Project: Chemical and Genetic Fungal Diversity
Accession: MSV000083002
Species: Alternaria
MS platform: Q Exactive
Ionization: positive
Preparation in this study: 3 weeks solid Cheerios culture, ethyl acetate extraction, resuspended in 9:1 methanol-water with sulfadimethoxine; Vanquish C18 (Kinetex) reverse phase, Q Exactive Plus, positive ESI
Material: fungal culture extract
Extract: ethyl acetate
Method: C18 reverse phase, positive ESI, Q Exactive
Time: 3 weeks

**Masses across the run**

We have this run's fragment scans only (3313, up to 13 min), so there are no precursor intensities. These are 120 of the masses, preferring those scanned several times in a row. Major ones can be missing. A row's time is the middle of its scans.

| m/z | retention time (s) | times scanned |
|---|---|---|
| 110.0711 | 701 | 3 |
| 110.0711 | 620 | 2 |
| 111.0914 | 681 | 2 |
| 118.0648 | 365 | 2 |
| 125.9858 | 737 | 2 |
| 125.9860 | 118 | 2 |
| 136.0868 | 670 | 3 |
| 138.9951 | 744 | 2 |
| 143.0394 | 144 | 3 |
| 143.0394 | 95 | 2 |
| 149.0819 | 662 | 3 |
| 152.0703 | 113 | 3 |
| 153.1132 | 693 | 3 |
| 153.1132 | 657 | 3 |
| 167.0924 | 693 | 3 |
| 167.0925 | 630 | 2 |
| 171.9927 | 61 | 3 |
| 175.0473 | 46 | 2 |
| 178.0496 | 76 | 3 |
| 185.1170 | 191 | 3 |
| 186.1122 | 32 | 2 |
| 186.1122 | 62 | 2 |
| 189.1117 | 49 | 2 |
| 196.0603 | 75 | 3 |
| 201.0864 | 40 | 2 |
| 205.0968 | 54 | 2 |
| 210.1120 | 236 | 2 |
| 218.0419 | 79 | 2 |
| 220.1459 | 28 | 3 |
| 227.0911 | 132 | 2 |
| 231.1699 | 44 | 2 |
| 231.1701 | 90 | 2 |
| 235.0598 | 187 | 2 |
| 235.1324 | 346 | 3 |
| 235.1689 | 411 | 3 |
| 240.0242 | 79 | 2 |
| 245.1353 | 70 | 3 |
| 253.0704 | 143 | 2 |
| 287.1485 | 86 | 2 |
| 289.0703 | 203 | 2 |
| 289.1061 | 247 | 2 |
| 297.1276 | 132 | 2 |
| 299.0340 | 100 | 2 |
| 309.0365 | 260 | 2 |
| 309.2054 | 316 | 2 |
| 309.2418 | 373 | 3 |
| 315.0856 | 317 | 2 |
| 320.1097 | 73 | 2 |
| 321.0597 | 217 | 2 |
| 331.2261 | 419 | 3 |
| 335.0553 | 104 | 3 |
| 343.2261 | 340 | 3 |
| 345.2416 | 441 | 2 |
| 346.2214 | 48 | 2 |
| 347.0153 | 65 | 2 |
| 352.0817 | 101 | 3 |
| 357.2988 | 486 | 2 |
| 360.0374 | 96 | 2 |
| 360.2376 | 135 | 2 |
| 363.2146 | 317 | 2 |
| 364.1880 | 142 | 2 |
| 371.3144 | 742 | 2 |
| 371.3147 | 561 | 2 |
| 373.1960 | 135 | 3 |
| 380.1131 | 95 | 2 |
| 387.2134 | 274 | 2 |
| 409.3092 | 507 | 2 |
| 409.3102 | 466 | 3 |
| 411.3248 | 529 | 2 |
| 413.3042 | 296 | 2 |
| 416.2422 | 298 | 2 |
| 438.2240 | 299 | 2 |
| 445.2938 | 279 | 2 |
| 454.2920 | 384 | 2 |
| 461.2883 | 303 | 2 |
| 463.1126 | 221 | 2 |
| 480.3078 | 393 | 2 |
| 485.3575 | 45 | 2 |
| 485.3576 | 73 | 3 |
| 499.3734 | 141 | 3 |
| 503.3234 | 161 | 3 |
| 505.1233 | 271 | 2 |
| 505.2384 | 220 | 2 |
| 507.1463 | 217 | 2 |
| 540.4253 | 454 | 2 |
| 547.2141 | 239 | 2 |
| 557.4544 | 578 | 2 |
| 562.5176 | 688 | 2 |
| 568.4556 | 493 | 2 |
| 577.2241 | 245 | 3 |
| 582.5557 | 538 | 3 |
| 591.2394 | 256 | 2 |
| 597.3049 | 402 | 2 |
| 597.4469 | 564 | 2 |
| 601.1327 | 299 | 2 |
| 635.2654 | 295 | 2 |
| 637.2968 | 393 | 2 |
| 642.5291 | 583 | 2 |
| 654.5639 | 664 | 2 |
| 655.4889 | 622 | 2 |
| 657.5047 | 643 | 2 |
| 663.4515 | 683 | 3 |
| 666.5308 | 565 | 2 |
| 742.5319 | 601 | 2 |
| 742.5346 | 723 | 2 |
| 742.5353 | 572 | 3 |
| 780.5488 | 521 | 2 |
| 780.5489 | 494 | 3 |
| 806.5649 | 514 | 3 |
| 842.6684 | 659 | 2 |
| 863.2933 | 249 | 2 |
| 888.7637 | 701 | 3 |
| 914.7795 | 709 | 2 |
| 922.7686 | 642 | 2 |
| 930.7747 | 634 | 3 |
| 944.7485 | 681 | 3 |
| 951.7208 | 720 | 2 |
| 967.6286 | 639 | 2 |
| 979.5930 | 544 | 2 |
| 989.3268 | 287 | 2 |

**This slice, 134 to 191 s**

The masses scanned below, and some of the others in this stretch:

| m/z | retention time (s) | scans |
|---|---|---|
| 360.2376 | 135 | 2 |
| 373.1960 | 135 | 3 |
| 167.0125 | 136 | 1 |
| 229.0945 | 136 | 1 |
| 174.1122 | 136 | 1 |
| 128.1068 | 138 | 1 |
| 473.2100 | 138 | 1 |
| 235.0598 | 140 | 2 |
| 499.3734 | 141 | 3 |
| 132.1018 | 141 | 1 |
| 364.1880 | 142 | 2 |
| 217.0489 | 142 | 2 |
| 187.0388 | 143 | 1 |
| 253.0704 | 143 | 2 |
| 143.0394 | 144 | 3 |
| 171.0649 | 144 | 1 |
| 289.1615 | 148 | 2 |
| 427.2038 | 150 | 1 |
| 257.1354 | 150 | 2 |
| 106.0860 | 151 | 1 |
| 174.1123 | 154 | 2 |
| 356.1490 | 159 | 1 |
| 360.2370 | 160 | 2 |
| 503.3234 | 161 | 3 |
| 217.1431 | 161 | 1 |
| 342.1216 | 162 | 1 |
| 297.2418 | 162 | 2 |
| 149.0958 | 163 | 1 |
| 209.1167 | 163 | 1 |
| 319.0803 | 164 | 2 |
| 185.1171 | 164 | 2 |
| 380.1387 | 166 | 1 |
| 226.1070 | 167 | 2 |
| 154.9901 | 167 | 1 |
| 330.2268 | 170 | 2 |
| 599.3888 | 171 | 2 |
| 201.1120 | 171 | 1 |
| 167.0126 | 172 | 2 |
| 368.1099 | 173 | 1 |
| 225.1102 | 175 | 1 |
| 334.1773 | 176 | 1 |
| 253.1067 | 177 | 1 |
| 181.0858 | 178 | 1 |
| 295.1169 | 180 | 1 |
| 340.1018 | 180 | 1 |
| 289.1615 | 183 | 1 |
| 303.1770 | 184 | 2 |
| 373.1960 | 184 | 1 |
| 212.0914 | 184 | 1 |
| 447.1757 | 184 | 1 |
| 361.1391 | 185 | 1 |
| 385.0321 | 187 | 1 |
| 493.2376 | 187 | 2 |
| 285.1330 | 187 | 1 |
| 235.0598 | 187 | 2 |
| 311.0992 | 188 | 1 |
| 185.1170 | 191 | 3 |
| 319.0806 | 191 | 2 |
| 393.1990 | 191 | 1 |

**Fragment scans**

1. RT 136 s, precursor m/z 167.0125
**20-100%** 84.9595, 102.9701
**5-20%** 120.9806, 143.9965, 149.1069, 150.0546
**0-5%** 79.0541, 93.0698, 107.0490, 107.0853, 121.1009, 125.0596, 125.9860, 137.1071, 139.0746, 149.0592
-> Reads as inorganic or metal-containing ion. Estimated probability 0.80.

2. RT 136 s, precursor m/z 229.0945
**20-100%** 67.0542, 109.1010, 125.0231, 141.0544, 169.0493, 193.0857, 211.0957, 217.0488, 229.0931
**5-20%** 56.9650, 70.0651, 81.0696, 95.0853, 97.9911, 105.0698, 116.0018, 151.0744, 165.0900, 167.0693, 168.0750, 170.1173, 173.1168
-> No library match. Formula: undetermined. Low-mass fragments fit 169.0493 C8H9O4+, 109.1010 C8H13+, 105.0698 C8H9+, 95.0853 C7H11+, 81.0696 C6H9+, 70.0651 C4H8N+, 67.0542 C5H7+.

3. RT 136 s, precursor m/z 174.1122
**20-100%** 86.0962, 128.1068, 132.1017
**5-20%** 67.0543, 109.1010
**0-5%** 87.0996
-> Tentatively N-acetyl-l-leucine, CC(=O)NC(CC(C)C)C(=O)O or a related isomer (C8H15NO3, [M+H]+). Estimated probability 0.64.
Assigned peaks:
  67.0543 = C5H7+
  86.0962 = C5H12N+
  128.1068 = C7H14NO+
  132.1017 = C6H14NO2+

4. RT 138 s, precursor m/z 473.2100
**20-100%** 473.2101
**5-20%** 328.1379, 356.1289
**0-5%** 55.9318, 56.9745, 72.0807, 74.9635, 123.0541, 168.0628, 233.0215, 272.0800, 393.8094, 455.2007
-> Likely formula C19H34N2O10 ([M+Na]+, ion C19H34N2NaO10+). This scan alone may not settle the call. Estimated probability 0.78.
Assigned peaks:
  72.0807 = C4H10N+
  168.0628 = C6H11NNaO3+
  328.1379 = C15H22NO7+
  455.2007 = C19H32N2NaO9+
  473.2101 = precursor

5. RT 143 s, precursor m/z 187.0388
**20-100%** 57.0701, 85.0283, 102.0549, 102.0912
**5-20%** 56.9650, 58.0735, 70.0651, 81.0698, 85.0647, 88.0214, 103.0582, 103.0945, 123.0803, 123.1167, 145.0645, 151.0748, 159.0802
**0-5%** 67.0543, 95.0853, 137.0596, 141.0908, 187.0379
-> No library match. Formula: undetermined. Low-mass fragments fit 70.0651 C4H8N+.

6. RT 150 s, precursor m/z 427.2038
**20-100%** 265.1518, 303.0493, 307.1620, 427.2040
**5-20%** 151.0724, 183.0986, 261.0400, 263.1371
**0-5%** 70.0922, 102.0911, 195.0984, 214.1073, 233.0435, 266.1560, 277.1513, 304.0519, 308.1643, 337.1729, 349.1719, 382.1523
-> Best ion formula, uncertain: C18H32N2NaO8+. Estimated probability 0.73.
Assigned peaks:
  151.0724 = C7H12NaO2+
  183.0986 = C8H16NaO3+
  195.0984 = C9H16NaO3+
  263.1371 = C12H20N2NaO3+
  265.1518 = C12H22N2NaO3+
  277.1513 = C13H22N2NaO3+
  307.1620 = C14H24N2NaO4+
  337.1729 = C15H26N2NaO5+
  349.1719 = C16H26N2NaO5+
  427.2040 = precursor

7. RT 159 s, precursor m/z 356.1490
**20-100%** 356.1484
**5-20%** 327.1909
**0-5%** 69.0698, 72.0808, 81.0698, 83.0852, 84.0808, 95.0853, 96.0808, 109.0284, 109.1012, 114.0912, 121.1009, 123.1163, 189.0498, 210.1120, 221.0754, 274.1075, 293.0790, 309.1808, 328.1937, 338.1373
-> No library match. Formula: undetermined. Low-mass fragments fit 114.0912 C6H12NO+, 109.0284 C6H5O2+, 81.0698 C6H9+, 72.0808 C4H10N+.

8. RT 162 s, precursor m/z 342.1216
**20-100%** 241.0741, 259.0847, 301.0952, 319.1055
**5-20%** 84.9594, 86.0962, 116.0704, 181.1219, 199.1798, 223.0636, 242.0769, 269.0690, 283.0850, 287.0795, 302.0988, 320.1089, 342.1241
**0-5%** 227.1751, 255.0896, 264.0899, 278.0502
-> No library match. Formula: undetermined. Low-mass fragments fit 116.0704 C5H10NO2+, 86.0962 C5H12N+. Possible markers: 86.0962 (leucine or isoleucine immonium).

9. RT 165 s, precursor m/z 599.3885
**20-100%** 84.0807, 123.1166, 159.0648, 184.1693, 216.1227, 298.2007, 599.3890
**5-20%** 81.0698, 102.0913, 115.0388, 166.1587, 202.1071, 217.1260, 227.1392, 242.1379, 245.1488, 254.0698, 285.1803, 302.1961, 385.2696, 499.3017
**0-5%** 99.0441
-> Best ion formula, uncertain: C31H55N2O9+. Estimated probability 0.67.
Assigned peaks:
  81.0698 = C6H9+
  84.0807 = C5H10N+
  99.0441 = C5H7O2+
  102.0913 = C5H12NO+
  115.0388 = C5H7O3+
  123.1166 = C9H15+
  159.0648 = C7H11O4+
  166.1587 = C11H20N+
  184.1693 = C11H22NO+
  202.1071 = C9H16NO4+
  216.1227 = C10H18NO4+
  227.1392 = C11H19N2O3+
  242.1379 = C12H20NO4+
  245.1488 = C11H21N2O4+
  285.1803 = C14H25N2O4+
  298.2007 = C16H28NO4+
  302.1961 = C15H28NO5+
  385.2696 = C20H37N2O5+
  499.3017 = C25H43N2O8+
  599.3890 = precursor

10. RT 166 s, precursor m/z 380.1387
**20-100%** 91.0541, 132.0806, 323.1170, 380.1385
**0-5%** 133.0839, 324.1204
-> Likely Benzomalvin B, CN1C(=O)c2ccccc2-n2c(nc3ccccc3c2=O)C1=Cc1ccccc1 (C24H17N3O2, [M+H]+). Estimated probability 0.90. Likely class: Pyrimidodiazepines.
Candidates for C24H17N3O2 [M+H]+, with the chance of each:
  Benzomalvin B, CN1C(=O)c2ccccc2-n2c(nc3ccccc3c2=O)C1=Cc1ccccc1 (90%)
  not listed (10%)
Assigned peaks:
  91.0541 = C7H7+ benzyl/tropylium
  132.0806 = C9H10N+
  323.1170 = C22H15N2O+
  380.1385 = precursor

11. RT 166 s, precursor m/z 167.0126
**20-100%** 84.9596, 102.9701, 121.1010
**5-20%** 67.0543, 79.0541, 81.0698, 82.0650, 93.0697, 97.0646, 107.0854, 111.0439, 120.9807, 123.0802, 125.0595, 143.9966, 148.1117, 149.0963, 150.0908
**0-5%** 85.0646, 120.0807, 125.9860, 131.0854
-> Reads as calcium adduct ion (CaC5H7N2O2+). This scan alone may not settle the call. Estimated probability 0.87.

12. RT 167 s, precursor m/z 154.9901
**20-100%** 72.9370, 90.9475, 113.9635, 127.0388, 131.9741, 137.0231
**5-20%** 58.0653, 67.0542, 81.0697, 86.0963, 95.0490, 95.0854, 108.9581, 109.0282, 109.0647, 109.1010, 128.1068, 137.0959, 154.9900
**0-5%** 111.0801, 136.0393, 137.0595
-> Reads as iron adduct ion (FeC4H7N2O+). Estimated probability 0.93.

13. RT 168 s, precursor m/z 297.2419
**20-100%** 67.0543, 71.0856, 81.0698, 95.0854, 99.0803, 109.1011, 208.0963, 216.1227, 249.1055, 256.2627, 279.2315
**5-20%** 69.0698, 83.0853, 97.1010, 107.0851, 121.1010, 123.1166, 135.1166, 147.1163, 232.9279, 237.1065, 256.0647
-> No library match. Formula: undetermined. Mass differences fit H2O to 279.2315. Low-mass fragments fit 135.1166 C10H15+, 123.1166 C9H15+, 109.1011 C8H13+, 107.0851 C8H11+, 99.0803 C6H11O+, 97.1010 C7H13+, 95.0854 C7H11+, 83.0853 C6H11+, 81.0698 C6H9+, 71.0856 C5H11+, 69.0698 C5H9+, 67.0543 C5H7+.

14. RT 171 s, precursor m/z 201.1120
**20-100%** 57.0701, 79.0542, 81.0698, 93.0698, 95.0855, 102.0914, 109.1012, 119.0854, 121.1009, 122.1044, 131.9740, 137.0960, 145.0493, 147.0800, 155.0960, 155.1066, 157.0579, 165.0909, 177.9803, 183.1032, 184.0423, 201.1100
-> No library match. Formula: undetermined. Mass differences fit 2 H2O to 165.0909, CH2O2 to 155.1066, C4H8 to 145.0493, CH2O2 + H2O to 137.0960. Low-mass fragments fit 155.1066 C9H15O2+, 145.0493 C6H9O4+, 137.0960 C9H13O+, 109.1012 C8H13+, 95.0855 C7H11+, 93.0698 C7H9+, 81.0698 C6H9+, 79.0542 C6H7+, 57.0701 C4H9+.

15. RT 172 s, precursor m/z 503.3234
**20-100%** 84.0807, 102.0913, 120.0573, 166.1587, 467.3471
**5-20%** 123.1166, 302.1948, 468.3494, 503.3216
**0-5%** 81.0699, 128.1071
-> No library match. Formula: undetermined. Mass differences fit HCl to 467.3471. Low-mass fragments fit 166.1587 C11H20N+, 123.1166 C9H15+, 102.0913 C5H12NO+, 84.0807 C5H10N+. Possible markers: 84.0807 (lysine or pipecolate immonium).

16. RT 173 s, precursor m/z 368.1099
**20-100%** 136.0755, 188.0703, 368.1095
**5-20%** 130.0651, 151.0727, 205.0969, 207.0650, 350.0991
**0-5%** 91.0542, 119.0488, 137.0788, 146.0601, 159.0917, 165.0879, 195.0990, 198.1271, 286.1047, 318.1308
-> Likely formula C18H19NO6 ([M+Na]+, ion C18H19NNaO6+). Another ion of the same compound would help confirm this. Estimated probability 0.86.
Assigned peaks:
  91.0542 = C7H7+
  119.0488 = C8H7O+
  130.0651 = C9H8N+
  136.0755 = C8H10NO+
  146.0601 = C9H8NO+
  151.0727 = C7H12NaO2+
  188.0703 = C11H10NO2+
  198.1271 = C14H16N+
  207.0650 = C11H11O4+
  286.1047 = C14H17NNaO4+
  350.0991 = C18H17NNaO5+
  368.1095 = precursor

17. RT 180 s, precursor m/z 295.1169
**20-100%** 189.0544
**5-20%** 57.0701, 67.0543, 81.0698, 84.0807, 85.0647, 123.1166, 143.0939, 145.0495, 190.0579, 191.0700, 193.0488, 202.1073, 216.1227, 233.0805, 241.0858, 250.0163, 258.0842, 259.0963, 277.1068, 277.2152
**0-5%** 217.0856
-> Likely formula C15H18O6 ([M+H]+, ion C15H19O6+). Estimated probability 0.86.
Candidates for C15H18O6 [M+H]+, with the chance of each:
  COc1ccc2ccc(=O)oc2c1CC(O)C(C)(O)CO (in silico) (11%)
  not listed (89%)
Assigned peaks:
  57.0701 = C4H9+
  67.0543 = C5H7+
  81.0698 = C6H9+
  85.0647 = C5H9O+
  123.1166 = C9H15+
  145.0495 = C6H9O4+
  189.0544 = C11H9O3+
  191.0700 = C11H11O3+
  193.0488 = C10H9O4+
  217.0856 = C13H13O3+
  233.0805 = C13H13O4+
  241.0858 = C15H13O3+
  259.0963 = C15H15O4+
  277.1068 = C15H17O5+

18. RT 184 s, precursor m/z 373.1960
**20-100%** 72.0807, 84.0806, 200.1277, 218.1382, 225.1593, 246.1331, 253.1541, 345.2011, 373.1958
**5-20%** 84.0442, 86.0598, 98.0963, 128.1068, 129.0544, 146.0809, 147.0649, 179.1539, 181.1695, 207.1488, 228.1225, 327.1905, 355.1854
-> Likely formula C17H28N2O7 ([M+H]+, ion C17H29N2O7+). Estimated probability 0.85.
Assigned peaks:
  72.0807 = C4H10N+
  84.0442 = C4H6NO+
  84.0806 = C5H10N+
  86.0598 = C4H8NO+
  98.0963 = C6H12N+
  128.1068 = C7H14NO+
  129.0544 = C6H9O3+
  146.0809 = C6H12NO3+
  147.0649 = C6H11O4+
  179.1539 = C11H19N2+
  181.1695 = C11H21N2+
  200.1277 = C10H18NO3+
  207.1488 = C12H19N2O+
  218.1382 = C10H20NO4+
  225.1593 = C12H21N2O2+
  228.1225 = C11H18NO4+
  246.1331 = C11H20NO5+
  253.1541 = C13H21N2O3+
  327.1905 = C16H27N2O5+
  345.2011 = C16H29N2O6+
  355.1854 = C17H27N2O6+
  373.1958 = precursor

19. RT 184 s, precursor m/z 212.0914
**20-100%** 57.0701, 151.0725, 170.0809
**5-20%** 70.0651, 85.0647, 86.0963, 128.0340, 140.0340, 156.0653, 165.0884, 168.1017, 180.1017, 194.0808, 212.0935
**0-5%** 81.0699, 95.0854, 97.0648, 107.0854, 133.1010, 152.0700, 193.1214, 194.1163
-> Likely formula C10H13NO4 ([M+H]+, ion C10H14NO4+). Estimated probability 0.85.
Assigned peaks:
  57.0701 = C4H9+
  70.0651 = C4H8N+
  81.0699 = C6H9+
  85.0647 = C5H9O+
  97.0648 = C6H9O+
  128.0340 = C5H6NO3+
  140.0340 = C6H6NO3+
  156.0653 = C7H10NO3+
  168.1017 = C9H14NO2+
  170.0809 = C8H12NO3+
  194.0808 = C10H12NO3+
  212.0935 = precursor

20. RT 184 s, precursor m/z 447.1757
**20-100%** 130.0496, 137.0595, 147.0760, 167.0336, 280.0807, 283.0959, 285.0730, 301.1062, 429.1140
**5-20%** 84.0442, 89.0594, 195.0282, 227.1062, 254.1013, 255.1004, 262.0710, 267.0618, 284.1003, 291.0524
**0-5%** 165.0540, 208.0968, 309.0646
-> Likely formula C22H26N2O8 ([M+H]+, ion C22H27N2O8+). Estimated probability 0.76.
Assigned peaks:
  84.0442 = C4H6NO+
  89.0594 = C4H9O2+
  130.0496 = C5H8NO3+
  137.0595 = C8H9O2+
  147.0760 = C5H11N2O3+
  165.0540 = C9H9O3+
  167.0336 = C8H7O4+
  195.0282 = C9H7O5+
  208.0968 = C11H14NO3+
  227.1062 = C15H15O2+
  254.1013 = C12H16NO5+
  255.1004 = C16H15O3+
  262.0710 = C13H12NO5+
  280.0807 = C13H14NO6+
  283.0959 = C17H15O4+
  301.1062 = C17H17O5+

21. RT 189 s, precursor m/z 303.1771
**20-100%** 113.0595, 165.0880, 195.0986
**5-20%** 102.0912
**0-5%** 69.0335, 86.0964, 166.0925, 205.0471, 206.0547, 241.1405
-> The ion is C11H23N6O4+. Estimated probability 0.90.
Assigned peaks:
  69.0335 = C4H5O+
  102.0912 = C5H12NO+
  113.0595 = C6H9O2+
  165.0880 = C6H9N6+

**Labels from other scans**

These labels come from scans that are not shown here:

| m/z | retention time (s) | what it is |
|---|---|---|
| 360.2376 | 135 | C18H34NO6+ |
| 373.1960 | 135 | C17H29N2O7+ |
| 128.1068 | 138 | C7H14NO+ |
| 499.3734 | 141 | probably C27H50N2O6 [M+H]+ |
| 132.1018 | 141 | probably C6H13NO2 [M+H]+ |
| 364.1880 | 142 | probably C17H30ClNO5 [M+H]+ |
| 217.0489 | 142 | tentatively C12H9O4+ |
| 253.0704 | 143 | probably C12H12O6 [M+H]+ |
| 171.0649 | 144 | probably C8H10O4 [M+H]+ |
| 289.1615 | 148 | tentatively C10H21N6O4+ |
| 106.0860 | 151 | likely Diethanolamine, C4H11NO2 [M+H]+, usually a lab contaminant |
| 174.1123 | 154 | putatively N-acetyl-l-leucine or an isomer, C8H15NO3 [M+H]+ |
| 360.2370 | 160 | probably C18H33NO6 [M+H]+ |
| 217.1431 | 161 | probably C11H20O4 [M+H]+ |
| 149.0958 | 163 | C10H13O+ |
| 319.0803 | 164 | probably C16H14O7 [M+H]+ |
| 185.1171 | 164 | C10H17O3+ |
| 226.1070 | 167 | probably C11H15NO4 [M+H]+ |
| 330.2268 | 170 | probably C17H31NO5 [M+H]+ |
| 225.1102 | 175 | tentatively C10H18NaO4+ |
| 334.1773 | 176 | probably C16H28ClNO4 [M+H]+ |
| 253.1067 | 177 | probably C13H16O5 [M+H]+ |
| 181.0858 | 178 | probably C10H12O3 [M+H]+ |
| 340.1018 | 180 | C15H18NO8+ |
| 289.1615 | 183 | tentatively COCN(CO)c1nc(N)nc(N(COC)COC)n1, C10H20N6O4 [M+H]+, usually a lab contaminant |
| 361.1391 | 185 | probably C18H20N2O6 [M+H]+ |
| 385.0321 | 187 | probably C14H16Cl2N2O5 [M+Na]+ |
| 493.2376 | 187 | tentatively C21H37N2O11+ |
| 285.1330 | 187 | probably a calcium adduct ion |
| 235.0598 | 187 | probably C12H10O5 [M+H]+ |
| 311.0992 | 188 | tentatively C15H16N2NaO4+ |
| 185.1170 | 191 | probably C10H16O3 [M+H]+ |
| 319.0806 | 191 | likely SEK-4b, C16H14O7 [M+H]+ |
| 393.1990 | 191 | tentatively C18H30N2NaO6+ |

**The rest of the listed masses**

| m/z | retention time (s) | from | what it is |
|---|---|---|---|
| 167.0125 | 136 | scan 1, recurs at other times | probably an inorganic or metal-containing ion (perhaps background, or a peak's tail) |
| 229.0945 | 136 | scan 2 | unknown |
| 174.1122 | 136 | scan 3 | tentatively N-acetyl-l-leucine or an isomer, C8H15NO3 [M+H]+ |
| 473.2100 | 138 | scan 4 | probably C19H34N2O10 [M+Na]+ |
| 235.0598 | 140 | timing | probably [M+H-H2O]+ of the molecule that gives 253.0704 (C12H12O6) |
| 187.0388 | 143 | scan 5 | unknown |
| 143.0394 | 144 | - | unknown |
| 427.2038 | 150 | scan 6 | tentatively C18H32N2NaO8+ |
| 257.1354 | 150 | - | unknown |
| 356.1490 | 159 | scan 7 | unknown |
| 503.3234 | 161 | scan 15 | unknown |
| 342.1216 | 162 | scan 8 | unknown |
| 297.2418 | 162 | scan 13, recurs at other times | unknown (perhaps background, or a peak's tail) |
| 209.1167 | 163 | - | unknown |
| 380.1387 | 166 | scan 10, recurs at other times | likely Benzomalvin B, C24H17N3O2 [M+H]+ (perhaps background, or a peak's tail) |
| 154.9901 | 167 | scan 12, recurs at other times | probably an iron adduct ion (perhaps background, or a peak's tail) |
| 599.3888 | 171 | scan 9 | tentatively C31H55N2O9+ |
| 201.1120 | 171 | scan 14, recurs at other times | unknown (perhaps background, or a peak's tail) |
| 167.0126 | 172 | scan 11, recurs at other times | probably a calcium adduct ion (perhaps background, or a peak's tail) |
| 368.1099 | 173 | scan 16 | probably C18H19NO6 [M+Na]+ |
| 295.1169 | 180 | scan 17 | probably C15H18O6 [M+H]+ |
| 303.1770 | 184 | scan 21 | C11H23N6O4+ |
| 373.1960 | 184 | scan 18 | probably C17H28N2O7 [M+H]+ |
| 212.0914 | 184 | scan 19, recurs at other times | probably C10H13NO4 [M+H]+ (perhaps background, or a peak's tail) |
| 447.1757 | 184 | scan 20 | probably C22H26N2O8 [M+H]+ |

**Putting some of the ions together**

- At 143 s, 2 masses probably come from one molecule, C12H12O6: 253.0704 [M+H]+ and 235.0598 [M+H-H2O]+.